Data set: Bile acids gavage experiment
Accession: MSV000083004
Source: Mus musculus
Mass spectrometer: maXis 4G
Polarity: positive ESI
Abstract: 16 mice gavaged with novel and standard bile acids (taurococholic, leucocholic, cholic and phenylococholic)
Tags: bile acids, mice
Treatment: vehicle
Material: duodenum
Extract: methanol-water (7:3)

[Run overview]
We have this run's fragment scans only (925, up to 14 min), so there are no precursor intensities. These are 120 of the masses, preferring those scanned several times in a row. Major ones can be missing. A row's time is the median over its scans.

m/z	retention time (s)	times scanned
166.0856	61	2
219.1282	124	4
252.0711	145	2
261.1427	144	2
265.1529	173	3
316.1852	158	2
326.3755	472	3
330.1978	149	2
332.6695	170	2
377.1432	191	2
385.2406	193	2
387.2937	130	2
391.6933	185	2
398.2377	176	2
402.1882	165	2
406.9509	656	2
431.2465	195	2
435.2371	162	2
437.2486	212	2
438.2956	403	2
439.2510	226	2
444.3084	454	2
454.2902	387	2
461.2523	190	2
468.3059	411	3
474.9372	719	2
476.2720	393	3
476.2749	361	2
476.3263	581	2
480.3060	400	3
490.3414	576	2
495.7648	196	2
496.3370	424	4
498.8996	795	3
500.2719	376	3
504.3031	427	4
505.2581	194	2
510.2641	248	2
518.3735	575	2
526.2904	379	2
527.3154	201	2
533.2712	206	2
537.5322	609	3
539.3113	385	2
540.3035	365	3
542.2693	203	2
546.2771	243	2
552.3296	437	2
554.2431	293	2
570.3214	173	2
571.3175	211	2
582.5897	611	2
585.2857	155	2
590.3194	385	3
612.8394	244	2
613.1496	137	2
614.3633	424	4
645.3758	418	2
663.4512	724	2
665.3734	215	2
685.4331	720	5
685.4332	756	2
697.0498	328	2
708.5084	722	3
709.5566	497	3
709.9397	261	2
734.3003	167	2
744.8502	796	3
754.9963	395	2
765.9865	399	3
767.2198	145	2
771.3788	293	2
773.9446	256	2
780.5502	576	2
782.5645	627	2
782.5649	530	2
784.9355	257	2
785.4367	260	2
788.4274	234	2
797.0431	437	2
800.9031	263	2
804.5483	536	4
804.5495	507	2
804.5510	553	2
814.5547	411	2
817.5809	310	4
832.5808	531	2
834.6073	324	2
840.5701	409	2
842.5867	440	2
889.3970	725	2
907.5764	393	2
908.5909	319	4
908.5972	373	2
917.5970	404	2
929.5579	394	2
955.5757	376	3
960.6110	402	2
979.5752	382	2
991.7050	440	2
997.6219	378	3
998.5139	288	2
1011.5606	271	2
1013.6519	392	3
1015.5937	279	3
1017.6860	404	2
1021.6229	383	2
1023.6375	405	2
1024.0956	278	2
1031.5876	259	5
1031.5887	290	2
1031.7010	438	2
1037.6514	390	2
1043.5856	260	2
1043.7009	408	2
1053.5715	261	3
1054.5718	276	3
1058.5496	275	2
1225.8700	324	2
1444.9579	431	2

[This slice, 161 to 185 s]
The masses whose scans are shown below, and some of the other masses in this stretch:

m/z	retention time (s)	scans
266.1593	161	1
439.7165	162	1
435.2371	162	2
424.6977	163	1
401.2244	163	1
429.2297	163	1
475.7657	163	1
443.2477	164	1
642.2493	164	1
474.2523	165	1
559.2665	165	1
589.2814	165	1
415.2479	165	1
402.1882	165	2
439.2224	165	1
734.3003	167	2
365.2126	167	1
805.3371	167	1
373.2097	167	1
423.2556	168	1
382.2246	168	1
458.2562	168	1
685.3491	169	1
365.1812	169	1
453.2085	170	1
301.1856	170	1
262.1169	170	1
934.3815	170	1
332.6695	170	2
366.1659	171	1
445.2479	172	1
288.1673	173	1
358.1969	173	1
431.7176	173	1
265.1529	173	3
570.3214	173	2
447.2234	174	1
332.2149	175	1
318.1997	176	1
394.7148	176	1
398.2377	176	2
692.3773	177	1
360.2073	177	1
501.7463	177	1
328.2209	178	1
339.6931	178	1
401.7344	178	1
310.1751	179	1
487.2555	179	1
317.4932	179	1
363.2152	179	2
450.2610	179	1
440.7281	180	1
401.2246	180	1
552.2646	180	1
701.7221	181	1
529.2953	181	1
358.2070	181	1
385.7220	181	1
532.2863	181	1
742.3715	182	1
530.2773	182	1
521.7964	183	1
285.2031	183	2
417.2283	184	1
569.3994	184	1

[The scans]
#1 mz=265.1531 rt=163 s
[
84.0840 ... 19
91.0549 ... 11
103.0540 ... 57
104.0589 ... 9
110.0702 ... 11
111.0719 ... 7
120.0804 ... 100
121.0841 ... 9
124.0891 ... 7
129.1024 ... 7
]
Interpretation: C14H21N2O3+; most likely C14H20N2O3 as [M+H]+. No structure assigned. Class: Carboxylic acids and derivatives. A better scan would help confirm this.
Peaks:
- 91.0549 C7H7+
- 103.0540 C8H7+
- 120.0804 C8H10N+
- 129.1024 C6H13N2O+

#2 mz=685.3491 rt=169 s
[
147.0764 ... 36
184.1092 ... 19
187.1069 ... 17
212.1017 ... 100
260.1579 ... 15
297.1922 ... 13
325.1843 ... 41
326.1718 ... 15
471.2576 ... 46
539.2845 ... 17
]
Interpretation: By mass alone: 147.0764 C5H11N2O3+.

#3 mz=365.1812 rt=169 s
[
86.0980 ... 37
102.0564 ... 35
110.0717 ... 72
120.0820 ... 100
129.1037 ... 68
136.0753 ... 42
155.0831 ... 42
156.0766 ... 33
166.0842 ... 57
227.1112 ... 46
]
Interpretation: By mass alone: 156.0766 C6H10N3O2+.

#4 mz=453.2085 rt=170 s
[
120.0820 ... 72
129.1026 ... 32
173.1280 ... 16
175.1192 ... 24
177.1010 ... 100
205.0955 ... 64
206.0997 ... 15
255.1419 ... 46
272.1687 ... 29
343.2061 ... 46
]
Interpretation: By mass alone: 129.1026 C6H13N2O+.

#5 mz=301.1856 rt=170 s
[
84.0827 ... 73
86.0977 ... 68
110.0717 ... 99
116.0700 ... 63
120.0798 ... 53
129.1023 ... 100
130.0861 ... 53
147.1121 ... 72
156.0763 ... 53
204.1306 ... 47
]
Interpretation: By mass alone: 156.0763 C6H10N3O2+, 147.1121 C6H15N2O2+, 129.1023 C6H13N2O+, 116.0700 C5H10NO2+.

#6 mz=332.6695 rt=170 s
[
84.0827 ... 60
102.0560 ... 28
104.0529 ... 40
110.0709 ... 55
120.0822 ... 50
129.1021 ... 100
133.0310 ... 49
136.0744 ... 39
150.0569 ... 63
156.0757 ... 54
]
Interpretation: By mass alone: 110.0709 C5H8N3+.

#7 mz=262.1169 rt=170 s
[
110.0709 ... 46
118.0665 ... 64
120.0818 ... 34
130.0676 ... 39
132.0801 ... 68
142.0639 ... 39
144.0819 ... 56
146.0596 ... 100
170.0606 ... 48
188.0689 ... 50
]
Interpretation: C13H16N3O3+; most likely C13H15N3O3 as [M+H]+. No structure assigned. A better scan would help confirm this.
Peaks:
- 110.0709 C5H8N3+
- 120.0818 C8H10N+
- 132.0801 C9H10N+
- 146.0596 C9H8NO+
- 170.0606 C11H8NO+ (C2H8N2O2 lost)
Structure candidates for C13H15N3O3 [M+H]+, most likely first:
- Glycyl-tryptophan, NCC(=O)NC(Cc1c[nH]c2ccccc12)C(=O)O, p=0.33
- 3-(1H-indol-3-yl)-2-(methylcarbamoylamino)propanoic acid, CNC(=O)NC(Cc1c[nH]c2ccccc12)C(=O)O, p=0.03
- Trp-gly, NC(Cc1c[nH]c2ccccc12)C(=O)NCC(=O)O, p=0.03
- other, p=0.61

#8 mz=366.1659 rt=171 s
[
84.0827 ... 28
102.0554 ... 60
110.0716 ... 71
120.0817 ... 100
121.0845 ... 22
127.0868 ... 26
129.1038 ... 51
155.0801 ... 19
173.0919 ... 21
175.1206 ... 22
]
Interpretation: C17H24N3O6+; most likely C17H23N3O6 as [M+H]+. No structure assigned. A better scan would help confirm this.
Peaks:
- 102.0554 C4H8NO2+
- 110.0716 C5H8N3+
- 120.0817 C8H10N+
- 127.0868 C6H11N2O+
- 173.0919 C7H13N2O3+
Structure candidates for C17H23N3O6 [M+H]+, most likely first:
- Glu-Ala-Phe, CC(NC(=O)C(N)CCC(=O)O)C(=O)NC(Cc1ccccc1)C(=O)O, p=0.16
- Ala-Glu-Phe, CC(N)C(=O)NC(CCC(=O)O)C(=O)NC(Cc1ccccc1)C(=O)O, p=0.08
- other, p=0.76

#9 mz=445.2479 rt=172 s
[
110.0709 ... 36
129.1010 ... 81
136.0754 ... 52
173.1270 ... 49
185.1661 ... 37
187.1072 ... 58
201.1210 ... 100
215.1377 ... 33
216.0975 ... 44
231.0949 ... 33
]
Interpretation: By mass alone: 110.0709 C5H8N3+.

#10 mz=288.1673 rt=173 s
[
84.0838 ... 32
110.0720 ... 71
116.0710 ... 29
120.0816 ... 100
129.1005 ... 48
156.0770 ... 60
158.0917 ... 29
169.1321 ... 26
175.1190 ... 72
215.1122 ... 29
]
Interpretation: By mass alone: 156.0770 C6H10N3O2+, 120.0816 C8H10N+, 116.0710 C5H10NO2+.

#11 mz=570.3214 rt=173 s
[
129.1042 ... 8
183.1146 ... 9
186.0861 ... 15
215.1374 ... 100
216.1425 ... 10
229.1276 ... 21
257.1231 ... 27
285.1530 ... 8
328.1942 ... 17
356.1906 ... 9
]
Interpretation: C25H44N7O8+; most likely C25H43N7O8 as [M+H]+. No structure assigned.
Peaks:
- 229.1276 C7H15N7O2+•
- 257.1231 C9H21O8+
- 328.1942 C9H26N7O6+

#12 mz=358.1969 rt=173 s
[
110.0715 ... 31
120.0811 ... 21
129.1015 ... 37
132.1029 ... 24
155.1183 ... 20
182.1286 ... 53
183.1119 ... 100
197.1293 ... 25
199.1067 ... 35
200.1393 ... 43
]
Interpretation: By mass alone: 155.1183 C8H15N2O+, 120.0811 C8H10N+.

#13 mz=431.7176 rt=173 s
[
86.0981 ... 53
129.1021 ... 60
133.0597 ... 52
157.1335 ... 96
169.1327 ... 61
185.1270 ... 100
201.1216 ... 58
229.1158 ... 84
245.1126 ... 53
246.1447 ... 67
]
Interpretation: Not annotated.

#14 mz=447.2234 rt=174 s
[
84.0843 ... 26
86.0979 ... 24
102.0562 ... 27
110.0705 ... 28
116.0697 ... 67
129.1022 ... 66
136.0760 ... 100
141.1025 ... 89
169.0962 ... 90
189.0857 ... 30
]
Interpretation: By mass alone: 141.1025 C7H13N2O+, 136.0760 C8H10NO+.

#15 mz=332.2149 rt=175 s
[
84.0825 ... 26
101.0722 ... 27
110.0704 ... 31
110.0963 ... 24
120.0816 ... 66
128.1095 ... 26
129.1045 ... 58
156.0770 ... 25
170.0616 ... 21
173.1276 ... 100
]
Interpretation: C15H30N3O5+; most likely C15H29N3O5 as [M+H]+. No structure assigned. A better scan would help confirm this.
Peaks:
- 110.0704 C5H8N3+
- 110.0963 C7H12N+
- 120.0816 C8H10N+
- 156.0770 C6H10N3O2+
- 173.1276 C8H17N2O2+
Structure candidates for C15H29N3O5 [M+H]+, most likely first:
- Thr-Val-Leu, CC(C)CC(NC(=O)C(NC(=O)C(N)C(C)O)C(C)C)C(=O)O, p=0.11
- Thr-Val-Ile, CCC(C)C(NC(=O)C(NC(=O)C(N)C(C)O)C(C)C)C(=O)O, p=0.06
- other, p=0.83

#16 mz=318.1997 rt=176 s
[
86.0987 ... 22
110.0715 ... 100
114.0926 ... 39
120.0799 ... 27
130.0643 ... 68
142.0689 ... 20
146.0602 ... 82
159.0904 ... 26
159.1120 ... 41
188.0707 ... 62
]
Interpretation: C14H28N3O5+; most likely C14H27N3O5 as [M+H]+. No structure assigned. A better scan would help confirm this.
Peaks:
- 110.0715 C5H8N3+
- 120.0799 C8H10N+
- 130.0643 C9H8N+
- 146.0602 C9H8NO+
- 159.1120 C7H15N2O2+

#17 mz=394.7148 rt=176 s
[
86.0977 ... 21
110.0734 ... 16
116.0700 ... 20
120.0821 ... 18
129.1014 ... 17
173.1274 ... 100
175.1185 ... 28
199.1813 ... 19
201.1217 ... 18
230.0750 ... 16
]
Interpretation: By mass alone: 116.0700 C5H10NO2+.

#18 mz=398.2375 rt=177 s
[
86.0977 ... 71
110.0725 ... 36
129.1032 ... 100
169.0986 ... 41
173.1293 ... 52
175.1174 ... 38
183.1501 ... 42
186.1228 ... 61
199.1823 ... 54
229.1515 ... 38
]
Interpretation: No confident match or formula.

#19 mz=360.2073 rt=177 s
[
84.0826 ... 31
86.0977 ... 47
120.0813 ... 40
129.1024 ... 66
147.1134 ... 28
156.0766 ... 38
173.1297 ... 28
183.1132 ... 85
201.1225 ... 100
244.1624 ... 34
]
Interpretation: By mass alone: 156.0766 C6H10N3O2+, 129.1024 C6H13N2O+, 120.0813 C8H10N+.

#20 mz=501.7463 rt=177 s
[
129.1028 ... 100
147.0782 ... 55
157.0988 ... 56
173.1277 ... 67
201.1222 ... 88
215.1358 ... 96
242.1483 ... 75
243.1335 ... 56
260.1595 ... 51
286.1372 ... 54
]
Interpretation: By mass alone: 129.1028 C6H13N2O+.

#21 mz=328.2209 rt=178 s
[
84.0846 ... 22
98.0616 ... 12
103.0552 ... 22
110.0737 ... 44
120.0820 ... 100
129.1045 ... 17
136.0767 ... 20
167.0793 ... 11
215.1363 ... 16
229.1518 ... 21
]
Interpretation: Tentative composition C16H30N3O4+. A better scan would help confirm this.

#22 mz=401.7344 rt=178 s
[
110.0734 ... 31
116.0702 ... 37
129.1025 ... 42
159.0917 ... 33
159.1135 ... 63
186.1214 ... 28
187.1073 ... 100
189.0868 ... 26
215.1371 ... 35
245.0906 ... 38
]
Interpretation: By mass alone: 159.0917 C10H11N2+, 129.1025 C6H13N2O+, 116.0702 C5H10NO2+.

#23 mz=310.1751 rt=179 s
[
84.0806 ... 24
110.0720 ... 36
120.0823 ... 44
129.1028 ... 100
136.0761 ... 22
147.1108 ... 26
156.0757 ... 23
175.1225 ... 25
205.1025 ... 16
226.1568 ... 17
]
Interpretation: By mass alone: 136.0761 C8H10NO+, 129.1028 C6H13N2O+, 84.0806 C5H10N+.

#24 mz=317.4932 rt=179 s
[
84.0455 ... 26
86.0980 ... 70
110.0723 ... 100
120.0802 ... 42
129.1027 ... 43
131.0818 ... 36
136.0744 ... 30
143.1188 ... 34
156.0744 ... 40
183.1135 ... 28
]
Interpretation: No annotation.

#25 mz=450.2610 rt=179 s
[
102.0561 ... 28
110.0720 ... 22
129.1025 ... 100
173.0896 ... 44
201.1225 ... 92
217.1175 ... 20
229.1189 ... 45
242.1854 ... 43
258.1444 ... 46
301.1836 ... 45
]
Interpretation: Tentative composition C28H36NO4+. This spectrum alone may not be enough to confirm it. Some main peaks are unassigned, so the spectrum may be mixed.

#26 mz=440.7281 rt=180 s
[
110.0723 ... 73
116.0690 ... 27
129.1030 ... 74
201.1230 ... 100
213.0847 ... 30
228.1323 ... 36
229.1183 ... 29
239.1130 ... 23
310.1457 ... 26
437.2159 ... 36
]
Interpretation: By mass alone: 129.1030 C6H13N2O+.

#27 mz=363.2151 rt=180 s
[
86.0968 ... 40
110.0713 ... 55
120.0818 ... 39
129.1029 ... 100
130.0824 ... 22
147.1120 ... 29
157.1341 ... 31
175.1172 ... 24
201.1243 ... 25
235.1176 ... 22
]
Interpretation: By mass alone: 157.1341 C8H17N2O+, 129.1029 C6H13N2O+, 110.0713 C5H8N3+, 86.0968 C5H12N+.

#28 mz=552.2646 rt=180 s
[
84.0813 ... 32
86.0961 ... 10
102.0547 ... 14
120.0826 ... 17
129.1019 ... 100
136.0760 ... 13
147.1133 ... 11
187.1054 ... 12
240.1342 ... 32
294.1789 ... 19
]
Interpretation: By mass alone: 147.1133 C6H15N2O2+, 136.0760 C8H10NO+, 102.0547 C4H8NO2+, 86.0961 C5H12N+, 84.0813 C5H10N+.

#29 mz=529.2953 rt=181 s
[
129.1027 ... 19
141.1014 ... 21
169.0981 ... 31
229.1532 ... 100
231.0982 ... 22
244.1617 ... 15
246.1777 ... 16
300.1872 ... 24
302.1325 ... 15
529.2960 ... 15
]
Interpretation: By mass alone: 129.1027 C6H13N2O+.

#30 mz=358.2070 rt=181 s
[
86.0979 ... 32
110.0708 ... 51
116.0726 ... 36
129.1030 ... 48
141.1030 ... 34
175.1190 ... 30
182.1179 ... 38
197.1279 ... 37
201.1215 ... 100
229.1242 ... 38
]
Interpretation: By mass alone: 141.1030 C7H13N2O+, 129.1030 C6H13N2O+, 110.0708 C5H8N3+. Formula candidates: C15H28N5O5+ 0.10.

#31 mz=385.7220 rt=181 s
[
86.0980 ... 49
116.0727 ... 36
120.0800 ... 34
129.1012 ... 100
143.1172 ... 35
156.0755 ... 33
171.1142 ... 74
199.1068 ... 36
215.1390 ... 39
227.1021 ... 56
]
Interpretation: By mass alone: 120.0800 C8H10N+.

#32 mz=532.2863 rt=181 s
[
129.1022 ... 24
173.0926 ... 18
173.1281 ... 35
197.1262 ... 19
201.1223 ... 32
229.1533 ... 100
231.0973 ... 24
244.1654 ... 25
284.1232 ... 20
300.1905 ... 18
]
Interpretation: By mass alone: 129.1022 C6H13N2O+.

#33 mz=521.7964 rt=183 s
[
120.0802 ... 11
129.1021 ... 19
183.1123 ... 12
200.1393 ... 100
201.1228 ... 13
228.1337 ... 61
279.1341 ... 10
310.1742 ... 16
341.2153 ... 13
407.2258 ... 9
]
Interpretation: By mass alone: 120.0802 C8H10N+.

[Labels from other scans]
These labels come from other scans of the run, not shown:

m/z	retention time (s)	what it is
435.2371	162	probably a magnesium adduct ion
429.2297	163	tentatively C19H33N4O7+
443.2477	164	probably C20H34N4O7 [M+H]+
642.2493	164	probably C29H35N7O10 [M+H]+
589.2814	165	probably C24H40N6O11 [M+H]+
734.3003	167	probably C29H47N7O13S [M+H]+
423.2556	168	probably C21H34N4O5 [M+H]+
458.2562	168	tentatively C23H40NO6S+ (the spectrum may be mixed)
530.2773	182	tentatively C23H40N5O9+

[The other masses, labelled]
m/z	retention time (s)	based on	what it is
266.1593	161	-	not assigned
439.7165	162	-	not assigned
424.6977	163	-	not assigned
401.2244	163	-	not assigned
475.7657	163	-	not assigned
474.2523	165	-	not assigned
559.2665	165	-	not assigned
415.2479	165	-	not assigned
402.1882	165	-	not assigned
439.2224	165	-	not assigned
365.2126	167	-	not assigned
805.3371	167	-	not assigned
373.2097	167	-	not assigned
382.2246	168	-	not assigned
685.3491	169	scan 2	not assigned
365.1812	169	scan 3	not assigned
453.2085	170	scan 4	not assigned
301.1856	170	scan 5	not assigned
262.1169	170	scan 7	probably C13H15N3O3 [M+H]+
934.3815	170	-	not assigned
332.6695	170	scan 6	not assigned
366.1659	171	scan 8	probably C17H23N3O6 [M+H]+
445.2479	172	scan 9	not assigned
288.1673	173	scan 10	not assigned
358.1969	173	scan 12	not assigned
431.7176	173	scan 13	not assigned
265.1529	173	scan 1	probably C14H20N2O3 [M+H]+
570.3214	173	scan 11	probably C25H43N7O8 [M+H]+
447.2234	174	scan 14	not assigned
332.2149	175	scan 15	probably C15H29N3O5 [M+H]+
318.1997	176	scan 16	probably C14H27N3O5 [M+H]+
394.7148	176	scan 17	not assigned
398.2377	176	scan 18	not assigned
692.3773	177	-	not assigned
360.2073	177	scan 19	not assigned
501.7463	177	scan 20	not assigned
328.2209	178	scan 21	tentatively C16H30N3O4+
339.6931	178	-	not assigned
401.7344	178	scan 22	not assigned
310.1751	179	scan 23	not assigned
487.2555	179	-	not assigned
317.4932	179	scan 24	not assigned
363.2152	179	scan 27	not assigned
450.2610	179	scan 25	tentatively C28H36NO4+ (the spectrum may be mixed)
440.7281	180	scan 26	not assigned
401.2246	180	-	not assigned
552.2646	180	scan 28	not assigned
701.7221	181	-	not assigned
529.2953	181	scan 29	not assigned
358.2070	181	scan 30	not assigned
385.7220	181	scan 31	not assigned
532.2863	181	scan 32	not assigned
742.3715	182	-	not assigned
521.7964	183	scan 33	not assigned
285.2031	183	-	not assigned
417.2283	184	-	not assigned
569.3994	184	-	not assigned